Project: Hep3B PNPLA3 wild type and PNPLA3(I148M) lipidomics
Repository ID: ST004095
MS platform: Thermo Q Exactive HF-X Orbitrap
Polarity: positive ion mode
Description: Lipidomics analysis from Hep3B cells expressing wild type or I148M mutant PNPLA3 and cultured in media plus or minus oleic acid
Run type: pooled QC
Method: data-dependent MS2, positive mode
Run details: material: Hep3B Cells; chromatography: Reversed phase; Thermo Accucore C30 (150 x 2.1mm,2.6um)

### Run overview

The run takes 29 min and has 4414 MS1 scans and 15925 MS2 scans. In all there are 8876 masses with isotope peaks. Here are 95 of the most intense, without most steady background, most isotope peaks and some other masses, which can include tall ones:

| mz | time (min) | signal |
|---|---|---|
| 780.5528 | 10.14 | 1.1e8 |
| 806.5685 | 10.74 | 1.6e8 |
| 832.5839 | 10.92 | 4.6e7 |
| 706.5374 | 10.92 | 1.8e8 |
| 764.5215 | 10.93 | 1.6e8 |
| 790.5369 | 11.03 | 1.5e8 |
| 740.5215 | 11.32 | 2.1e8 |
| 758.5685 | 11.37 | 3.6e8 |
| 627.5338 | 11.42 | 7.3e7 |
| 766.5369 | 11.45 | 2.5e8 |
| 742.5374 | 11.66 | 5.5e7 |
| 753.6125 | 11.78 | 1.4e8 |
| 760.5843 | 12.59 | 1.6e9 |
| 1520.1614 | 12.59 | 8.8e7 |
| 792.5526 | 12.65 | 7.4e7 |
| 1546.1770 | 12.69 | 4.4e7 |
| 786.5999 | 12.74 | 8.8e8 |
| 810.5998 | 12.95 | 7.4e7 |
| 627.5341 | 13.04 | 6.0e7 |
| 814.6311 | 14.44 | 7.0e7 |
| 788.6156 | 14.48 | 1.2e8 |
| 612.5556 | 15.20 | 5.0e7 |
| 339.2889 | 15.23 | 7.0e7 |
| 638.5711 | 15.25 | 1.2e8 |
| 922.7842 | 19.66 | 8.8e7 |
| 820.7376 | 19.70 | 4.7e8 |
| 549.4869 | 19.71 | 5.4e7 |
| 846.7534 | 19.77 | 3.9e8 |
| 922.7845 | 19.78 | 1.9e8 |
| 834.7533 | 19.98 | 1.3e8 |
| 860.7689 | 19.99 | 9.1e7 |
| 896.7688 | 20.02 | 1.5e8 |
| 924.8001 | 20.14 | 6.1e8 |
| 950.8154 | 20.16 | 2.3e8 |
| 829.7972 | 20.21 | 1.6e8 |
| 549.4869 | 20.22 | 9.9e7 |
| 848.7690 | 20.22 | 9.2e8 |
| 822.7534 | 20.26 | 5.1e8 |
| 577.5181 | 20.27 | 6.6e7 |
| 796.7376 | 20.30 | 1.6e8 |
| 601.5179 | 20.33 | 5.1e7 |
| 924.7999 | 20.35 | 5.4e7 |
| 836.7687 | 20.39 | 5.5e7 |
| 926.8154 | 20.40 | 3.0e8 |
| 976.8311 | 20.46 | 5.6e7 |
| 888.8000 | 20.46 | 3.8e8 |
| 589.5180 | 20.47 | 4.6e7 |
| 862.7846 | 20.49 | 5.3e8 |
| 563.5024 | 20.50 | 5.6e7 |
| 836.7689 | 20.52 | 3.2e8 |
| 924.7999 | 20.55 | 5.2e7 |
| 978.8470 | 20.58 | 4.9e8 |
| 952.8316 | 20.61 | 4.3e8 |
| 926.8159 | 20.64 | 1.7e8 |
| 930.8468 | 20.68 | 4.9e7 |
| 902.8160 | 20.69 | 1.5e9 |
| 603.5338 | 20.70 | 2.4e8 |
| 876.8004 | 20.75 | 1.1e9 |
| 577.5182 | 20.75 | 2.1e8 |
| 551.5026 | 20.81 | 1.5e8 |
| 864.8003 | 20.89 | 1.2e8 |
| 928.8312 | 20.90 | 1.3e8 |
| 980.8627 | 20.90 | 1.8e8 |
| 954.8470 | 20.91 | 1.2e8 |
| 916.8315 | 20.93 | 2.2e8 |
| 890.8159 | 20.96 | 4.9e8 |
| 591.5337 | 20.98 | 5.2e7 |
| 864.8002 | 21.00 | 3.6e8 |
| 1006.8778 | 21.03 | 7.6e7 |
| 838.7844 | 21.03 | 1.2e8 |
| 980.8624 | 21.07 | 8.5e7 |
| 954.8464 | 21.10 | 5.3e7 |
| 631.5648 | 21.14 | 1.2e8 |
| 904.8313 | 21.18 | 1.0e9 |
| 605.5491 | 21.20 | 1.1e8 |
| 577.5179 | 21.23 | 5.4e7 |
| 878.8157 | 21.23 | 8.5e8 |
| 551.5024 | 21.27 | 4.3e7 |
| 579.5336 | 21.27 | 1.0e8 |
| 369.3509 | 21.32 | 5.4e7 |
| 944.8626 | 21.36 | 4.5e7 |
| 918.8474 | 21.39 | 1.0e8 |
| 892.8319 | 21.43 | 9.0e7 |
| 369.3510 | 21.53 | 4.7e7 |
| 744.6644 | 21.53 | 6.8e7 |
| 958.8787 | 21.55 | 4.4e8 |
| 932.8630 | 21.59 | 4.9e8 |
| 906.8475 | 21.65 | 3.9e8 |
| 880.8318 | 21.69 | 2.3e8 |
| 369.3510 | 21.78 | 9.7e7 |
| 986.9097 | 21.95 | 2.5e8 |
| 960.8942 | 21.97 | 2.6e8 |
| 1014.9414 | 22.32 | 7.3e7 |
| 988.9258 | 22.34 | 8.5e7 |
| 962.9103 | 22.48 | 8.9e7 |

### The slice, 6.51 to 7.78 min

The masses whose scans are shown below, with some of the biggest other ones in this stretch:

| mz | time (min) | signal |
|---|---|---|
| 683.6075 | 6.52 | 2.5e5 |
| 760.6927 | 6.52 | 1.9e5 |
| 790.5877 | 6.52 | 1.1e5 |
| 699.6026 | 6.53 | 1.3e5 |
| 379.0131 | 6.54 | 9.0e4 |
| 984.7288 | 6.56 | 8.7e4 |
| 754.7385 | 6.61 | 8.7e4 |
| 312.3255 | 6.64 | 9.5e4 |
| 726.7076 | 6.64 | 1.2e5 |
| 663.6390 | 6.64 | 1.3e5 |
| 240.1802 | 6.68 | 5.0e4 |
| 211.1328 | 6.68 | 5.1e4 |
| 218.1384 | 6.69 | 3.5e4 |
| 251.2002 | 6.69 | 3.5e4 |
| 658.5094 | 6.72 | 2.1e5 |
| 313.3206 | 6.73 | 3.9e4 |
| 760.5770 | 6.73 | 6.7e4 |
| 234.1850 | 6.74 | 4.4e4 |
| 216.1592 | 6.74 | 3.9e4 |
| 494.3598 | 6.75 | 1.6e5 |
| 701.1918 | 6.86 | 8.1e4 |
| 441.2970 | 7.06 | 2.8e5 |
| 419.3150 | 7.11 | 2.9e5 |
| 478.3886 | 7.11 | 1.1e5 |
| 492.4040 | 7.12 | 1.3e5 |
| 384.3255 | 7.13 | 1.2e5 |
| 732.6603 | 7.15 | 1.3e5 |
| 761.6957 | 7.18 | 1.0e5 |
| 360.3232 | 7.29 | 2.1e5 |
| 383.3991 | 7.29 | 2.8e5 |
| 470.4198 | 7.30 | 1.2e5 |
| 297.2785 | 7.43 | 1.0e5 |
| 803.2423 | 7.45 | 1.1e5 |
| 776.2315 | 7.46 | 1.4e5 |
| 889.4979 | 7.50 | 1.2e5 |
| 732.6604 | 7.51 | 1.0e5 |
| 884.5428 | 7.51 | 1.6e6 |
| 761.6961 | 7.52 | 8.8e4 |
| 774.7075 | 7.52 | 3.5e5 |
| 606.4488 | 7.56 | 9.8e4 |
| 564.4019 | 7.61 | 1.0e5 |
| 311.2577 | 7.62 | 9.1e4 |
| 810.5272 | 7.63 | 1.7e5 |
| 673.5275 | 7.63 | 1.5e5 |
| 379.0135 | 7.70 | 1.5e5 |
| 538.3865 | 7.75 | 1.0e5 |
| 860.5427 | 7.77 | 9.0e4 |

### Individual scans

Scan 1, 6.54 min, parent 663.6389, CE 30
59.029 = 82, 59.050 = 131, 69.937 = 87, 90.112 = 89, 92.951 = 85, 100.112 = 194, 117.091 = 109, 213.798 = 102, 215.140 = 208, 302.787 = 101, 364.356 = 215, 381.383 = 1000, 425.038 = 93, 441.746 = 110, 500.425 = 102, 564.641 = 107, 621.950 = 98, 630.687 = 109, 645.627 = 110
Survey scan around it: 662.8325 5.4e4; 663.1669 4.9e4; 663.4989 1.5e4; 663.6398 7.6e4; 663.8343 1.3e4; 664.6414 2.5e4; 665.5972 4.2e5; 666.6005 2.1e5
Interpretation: Ion formula C42H83N2O3+; adduct and structure open. Another ion of the same compound would help confirm this. The spectrum may be mixed.

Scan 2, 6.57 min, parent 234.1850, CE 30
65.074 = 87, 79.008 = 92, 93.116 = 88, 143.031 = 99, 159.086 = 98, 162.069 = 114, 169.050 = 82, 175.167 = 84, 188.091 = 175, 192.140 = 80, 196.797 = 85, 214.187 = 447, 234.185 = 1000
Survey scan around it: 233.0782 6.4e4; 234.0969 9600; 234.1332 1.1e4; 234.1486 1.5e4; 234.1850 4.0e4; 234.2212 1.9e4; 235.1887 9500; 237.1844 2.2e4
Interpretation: No annotation. The spectrum may be mixed.

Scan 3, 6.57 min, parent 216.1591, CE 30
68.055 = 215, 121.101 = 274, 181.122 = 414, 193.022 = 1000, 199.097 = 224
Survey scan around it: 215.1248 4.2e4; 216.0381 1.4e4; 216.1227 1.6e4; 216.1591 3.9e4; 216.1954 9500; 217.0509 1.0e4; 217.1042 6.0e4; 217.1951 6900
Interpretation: Best ion formula, uncertain: C11H22NO3+. The spectrum may be mixed.

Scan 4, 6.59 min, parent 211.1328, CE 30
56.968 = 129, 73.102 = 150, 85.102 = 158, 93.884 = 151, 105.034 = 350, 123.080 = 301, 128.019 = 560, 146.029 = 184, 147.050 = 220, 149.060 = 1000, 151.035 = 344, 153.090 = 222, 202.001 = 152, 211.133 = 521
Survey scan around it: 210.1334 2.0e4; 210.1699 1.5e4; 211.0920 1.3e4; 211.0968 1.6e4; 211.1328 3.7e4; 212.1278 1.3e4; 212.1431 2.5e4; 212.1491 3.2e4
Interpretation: Best ion formula, uncertain: C12H19O3+. A better scan would help confirm this. Confidence 0.72. The spectrum may be mixed.
Peak formulas, by exact mass:
211.133 C12H19O3+ precursor
153.090 C9H13O2+ (loss of C3H6O)
149.060 C9H9O2+
123.080 C8H11O+ (loss of C4H8O2)
105.034 C7H5O+
85.102 C6H13+
73.102 C5H13+

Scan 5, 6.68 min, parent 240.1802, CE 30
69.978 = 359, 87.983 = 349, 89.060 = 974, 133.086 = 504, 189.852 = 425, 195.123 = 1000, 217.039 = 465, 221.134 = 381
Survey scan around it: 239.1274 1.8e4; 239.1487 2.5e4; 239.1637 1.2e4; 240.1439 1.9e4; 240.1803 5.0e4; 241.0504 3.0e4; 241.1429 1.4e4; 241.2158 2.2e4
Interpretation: Ion formula C10H26NO5+; adduct and structure open. A better scan would help confirm this.

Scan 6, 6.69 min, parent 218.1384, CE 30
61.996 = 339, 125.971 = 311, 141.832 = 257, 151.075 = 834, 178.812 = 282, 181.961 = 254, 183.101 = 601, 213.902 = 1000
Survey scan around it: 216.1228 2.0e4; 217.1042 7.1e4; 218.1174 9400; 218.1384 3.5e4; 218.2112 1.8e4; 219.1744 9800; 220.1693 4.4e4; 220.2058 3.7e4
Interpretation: Best ion formula, uncertain: C10H20NO4+.

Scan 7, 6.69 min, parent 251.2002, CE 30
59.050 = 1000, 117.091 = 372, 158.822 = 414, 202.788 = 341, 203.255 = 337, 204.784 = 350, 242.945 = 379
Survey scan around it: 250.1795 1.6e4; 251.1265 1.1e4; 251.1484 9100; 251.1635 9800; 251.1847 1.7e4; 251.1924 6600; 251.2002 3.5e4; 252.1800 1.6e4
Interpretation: Best ion formula, uncertain: C16H27O2+. Much of the strong signal is not assigned to this ion. The spectrum may be mixed.

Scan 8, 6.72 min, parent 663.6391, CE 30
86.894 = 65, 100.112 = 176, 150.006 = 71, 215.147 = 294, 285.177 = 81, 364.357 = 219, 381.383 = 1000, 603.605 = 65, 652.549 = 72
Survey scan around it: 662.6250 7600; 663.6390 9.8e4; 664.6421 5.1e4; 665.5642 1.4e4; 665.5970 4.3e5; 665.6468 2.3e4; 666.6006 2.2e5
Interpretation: Best ion formula, uncertain: C42H83N2O3+.

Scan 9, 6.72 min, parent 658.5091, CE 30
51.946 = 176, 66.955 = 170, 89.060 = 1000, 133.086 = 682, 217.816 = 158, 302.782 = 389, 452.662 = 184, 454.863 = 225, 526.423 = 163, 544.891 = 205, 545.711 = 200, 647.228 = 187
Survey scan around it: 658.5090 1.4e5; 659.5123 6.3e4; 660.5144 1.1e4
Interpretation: Likely formula C33H68O11 ([M+NH4]+, ion C33H72NO11+). Much of the strong signal is not assigned to this ion.

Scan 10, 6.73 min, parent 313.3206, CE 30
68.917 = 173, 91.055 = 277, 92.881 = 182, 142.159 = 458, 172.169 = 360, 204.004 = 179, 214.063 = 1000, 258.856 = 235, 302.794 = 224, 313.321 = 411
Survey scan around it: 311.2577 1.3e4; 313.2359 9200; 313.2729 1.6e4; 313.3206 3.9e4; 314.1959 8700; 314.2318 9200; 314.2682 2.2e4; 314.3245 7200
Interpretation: Best ion formula, uncertain: C19H41N2O+. This spectrum alone may not be enough to confirm it. Much of the strong signal is not assigned to this ion.

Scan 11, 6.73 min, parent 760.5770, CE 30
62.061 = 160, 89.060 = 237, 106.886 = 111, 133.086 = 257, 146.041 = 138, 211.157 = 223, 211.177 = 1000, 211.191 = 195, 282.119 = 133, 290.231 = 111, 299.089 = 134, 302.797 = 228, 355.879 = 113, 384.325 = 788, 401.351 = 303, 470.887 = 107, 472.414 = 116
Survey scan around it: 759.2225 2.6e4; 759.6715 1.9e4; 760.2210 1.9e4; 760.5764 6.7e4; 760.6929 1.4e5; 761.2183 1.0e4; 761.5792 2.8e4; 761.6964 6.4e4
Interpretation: Not annotated. The spectrum may be mixed.

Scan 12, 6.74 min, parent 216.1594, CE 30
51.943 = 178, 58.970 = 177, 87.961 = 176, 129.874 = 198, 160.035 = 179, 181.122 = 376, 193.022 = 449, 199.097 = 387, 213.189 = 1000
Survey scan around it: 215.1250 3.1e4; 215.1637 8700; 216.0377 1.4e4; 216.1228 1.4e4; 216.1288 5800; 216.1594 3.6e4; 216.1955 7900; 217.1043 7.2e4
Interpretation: Best ion formula, uncertain: C11H22NO3+. A better scan would help confirm this. Much of the strong signal is not assigned to this ion. The spectrum may be mixed.

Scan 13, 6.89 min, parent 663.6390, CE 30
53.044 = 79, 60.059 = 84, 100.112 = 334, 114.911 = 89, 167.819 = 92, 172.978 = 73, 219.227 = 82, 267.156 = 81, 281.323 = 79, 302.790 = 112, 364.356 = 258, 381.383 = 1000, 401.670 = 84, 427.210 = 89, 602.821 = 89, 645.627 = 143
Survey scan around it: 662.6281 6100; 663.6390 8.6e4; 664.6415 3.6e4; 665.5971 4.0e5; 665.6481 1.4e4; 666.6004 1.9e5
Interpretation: Ion formula C42H83N2O3+; adduct and structure open. Another ion of the same compound would help confirm this.

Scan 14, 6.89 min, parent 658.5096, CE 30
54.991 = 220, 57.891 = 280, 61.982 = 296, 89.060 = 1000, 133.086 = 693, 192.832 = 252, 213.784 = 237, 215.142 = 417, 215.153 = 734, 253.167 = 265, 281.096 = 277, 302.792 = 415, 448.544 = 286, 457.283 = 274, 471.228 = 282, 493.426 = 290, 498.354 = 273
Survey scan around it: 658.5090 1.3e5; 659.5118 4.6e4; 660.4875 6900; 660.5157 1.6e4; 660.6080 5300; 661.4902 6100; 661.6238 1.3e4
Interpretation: Best ion formula, uncertain: C33H72NO11+. A better scan would help confirm this.

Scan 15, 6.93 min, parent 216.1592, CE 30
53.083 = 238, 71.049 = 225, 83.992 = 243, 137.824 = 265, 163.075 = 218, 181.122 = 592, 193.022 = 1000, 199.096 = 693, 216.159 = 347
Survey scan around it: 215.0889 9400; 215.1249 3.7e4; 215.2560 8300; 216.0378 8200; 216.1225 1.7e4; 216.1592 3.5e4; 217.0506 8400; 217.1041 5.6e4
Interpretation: Losses from the precursor: H2O + NH3 to 181.122.

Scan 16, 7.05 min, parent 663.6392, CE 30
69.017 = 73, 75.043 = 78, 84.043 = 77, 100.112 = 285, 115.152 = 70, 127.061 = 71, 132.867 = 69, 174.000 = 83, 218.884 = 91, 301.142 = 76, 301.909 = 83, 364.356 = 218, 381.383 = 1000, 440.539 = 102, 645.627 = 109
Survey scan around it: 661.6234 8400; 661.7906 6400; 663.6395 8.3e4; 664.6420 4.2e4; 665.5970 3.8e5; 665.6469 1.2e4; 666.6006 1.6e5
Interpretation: Ion formula C42H83N2O3+; adduct and structure open. Another ion of the same compound would help confirm this.

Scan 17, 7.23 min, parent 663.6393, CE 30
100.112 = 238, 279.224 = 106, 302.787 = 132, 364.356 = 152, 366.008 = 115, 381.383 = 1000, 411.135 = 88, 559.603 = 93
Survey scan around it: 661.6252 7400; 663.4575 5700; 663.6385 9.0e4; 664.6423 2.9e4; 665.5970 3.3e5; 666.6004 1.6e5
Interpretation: Best ion formula, uncertain: C42H83N2O3+. Another ion of the same compound would help confirm this.

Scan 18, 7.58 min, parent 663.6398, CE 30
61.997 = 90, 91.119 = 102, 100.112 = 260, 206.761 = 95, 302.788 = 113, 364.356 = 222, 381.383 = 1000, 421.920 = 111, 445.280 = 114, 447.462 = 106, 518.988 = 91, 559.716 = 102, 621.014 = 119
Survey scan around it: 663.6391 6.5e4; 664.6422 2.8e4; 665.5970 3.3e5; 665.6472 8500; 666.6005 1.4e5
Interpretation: Best ion formula, uncertain: C42H83N2O3+. Another ion of the same compound would help confirm this.

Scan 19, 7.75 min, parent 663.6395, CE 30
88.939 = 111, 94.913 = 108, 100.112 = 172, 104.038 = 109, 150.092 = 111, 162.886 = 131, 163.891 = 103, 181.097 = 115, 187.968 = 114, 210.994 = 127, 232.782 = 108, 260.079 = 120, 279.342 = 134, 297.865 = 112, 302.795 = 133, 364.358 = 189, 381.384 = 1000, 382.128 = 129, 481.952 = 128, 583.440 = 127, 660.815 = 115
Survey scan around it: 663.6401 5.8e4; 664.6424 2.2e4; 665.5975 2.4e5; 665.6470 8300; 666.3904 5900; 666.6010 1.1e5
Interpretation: Best ion formula, uncertain: C42H83N2O3+. Another ion of the same compound would help confirm this. Much of the strong signal is not assigned to this ion.

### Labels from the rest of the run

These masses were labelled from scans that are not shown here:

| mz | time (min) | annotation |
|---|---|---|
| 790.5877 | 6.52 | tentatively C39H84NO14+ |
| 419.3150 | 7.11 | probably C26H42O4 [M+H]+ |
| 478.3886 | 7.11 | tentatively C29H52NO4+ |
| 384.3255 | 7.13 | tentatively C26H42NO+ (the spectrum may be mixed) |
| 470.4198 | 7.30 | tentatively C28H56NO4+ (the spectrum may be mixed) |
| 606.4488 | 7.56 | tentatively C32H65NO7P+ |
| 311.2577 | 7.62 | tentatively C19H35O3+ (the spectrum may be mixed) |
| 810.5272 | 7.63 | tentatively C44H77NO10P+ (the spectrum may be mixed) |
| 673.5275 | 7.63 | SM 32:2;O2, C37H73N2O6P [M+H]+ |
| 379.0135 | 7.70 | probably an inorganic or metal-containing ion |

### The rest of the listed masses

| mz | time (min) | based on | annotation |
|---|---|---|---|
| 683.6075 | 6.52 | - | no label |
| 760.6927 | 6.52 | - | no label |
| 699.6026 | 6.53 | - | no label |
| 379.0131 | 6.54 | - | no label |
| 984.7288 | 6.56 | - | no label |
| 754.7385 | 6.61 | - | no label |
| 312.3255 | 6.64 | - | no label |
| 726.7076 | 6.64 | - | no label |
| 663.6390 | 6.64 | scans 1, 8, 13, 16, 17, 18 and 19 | probably C42H83N2O3+ (the spectrum may be mixed) |
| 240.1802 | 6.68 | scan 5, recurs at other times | probably C10H26NO5+ (perhaps background, or a peak's tail) |
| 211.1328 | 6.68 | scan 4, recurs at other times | tentatively C12H19O3+ (the spectrum may be mixed) (perhaps background, or a peak's tail) |
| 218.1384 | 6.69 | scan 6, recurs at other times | tentatively C10H20NO4+ (perhaps background, or a peak's tail) |
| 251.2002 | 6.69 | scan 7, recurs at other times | tentatively C16H27O2+ (the spectrum may be mixed) (perhaps background, or a peak's tail) |
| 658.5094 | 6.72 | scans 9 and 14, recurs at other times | probably C33H68O11 [M+NH4]+ (the spectrum may be mixed) (perhaps background, or a peak's tail) |
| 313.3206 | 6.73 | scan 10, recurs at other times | tentatively C19H41N2O+ (the spectrum may be mixed) (perhaps background, or a peak's tail) |
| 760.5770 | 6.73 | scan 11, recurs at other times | no label (perhaps background, or a peak's tail) |
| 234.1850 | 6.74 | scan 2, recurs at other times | no label (perhaps background, or a peak's tail) |
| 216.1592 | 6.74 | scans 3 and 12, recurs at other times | tentatively C11H22NO3+ (the spectrum may be mixed) (perhaps background, or a peak's tail) |
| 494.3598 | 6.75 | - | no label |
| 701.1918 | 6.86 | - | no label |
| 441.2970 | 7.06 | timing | probably [M+Na]+ of the molecule that gives 419.3150 (C26H42O4) |
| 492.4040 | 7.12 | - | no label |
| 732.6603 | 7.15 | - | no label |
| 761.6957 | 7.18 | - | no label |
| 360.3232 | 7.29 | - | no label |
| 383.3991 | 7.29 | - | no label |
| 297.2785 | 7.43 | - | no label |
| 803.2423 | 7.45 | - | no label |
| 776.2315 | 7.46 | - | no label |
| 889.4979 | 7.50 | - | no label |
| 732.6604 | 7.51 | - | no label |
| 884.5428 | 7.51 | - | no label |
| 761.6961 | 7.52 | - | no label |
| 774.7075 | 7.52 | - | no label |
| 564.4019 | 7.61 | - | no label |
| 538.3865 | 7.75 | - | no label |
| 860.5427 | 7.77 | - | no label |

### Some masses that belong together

- At 7.11 min, 2 masses probably come from one molecule, C26H42O4: 419.3150 [M+H]+ and 441.2970 [M+Na]+.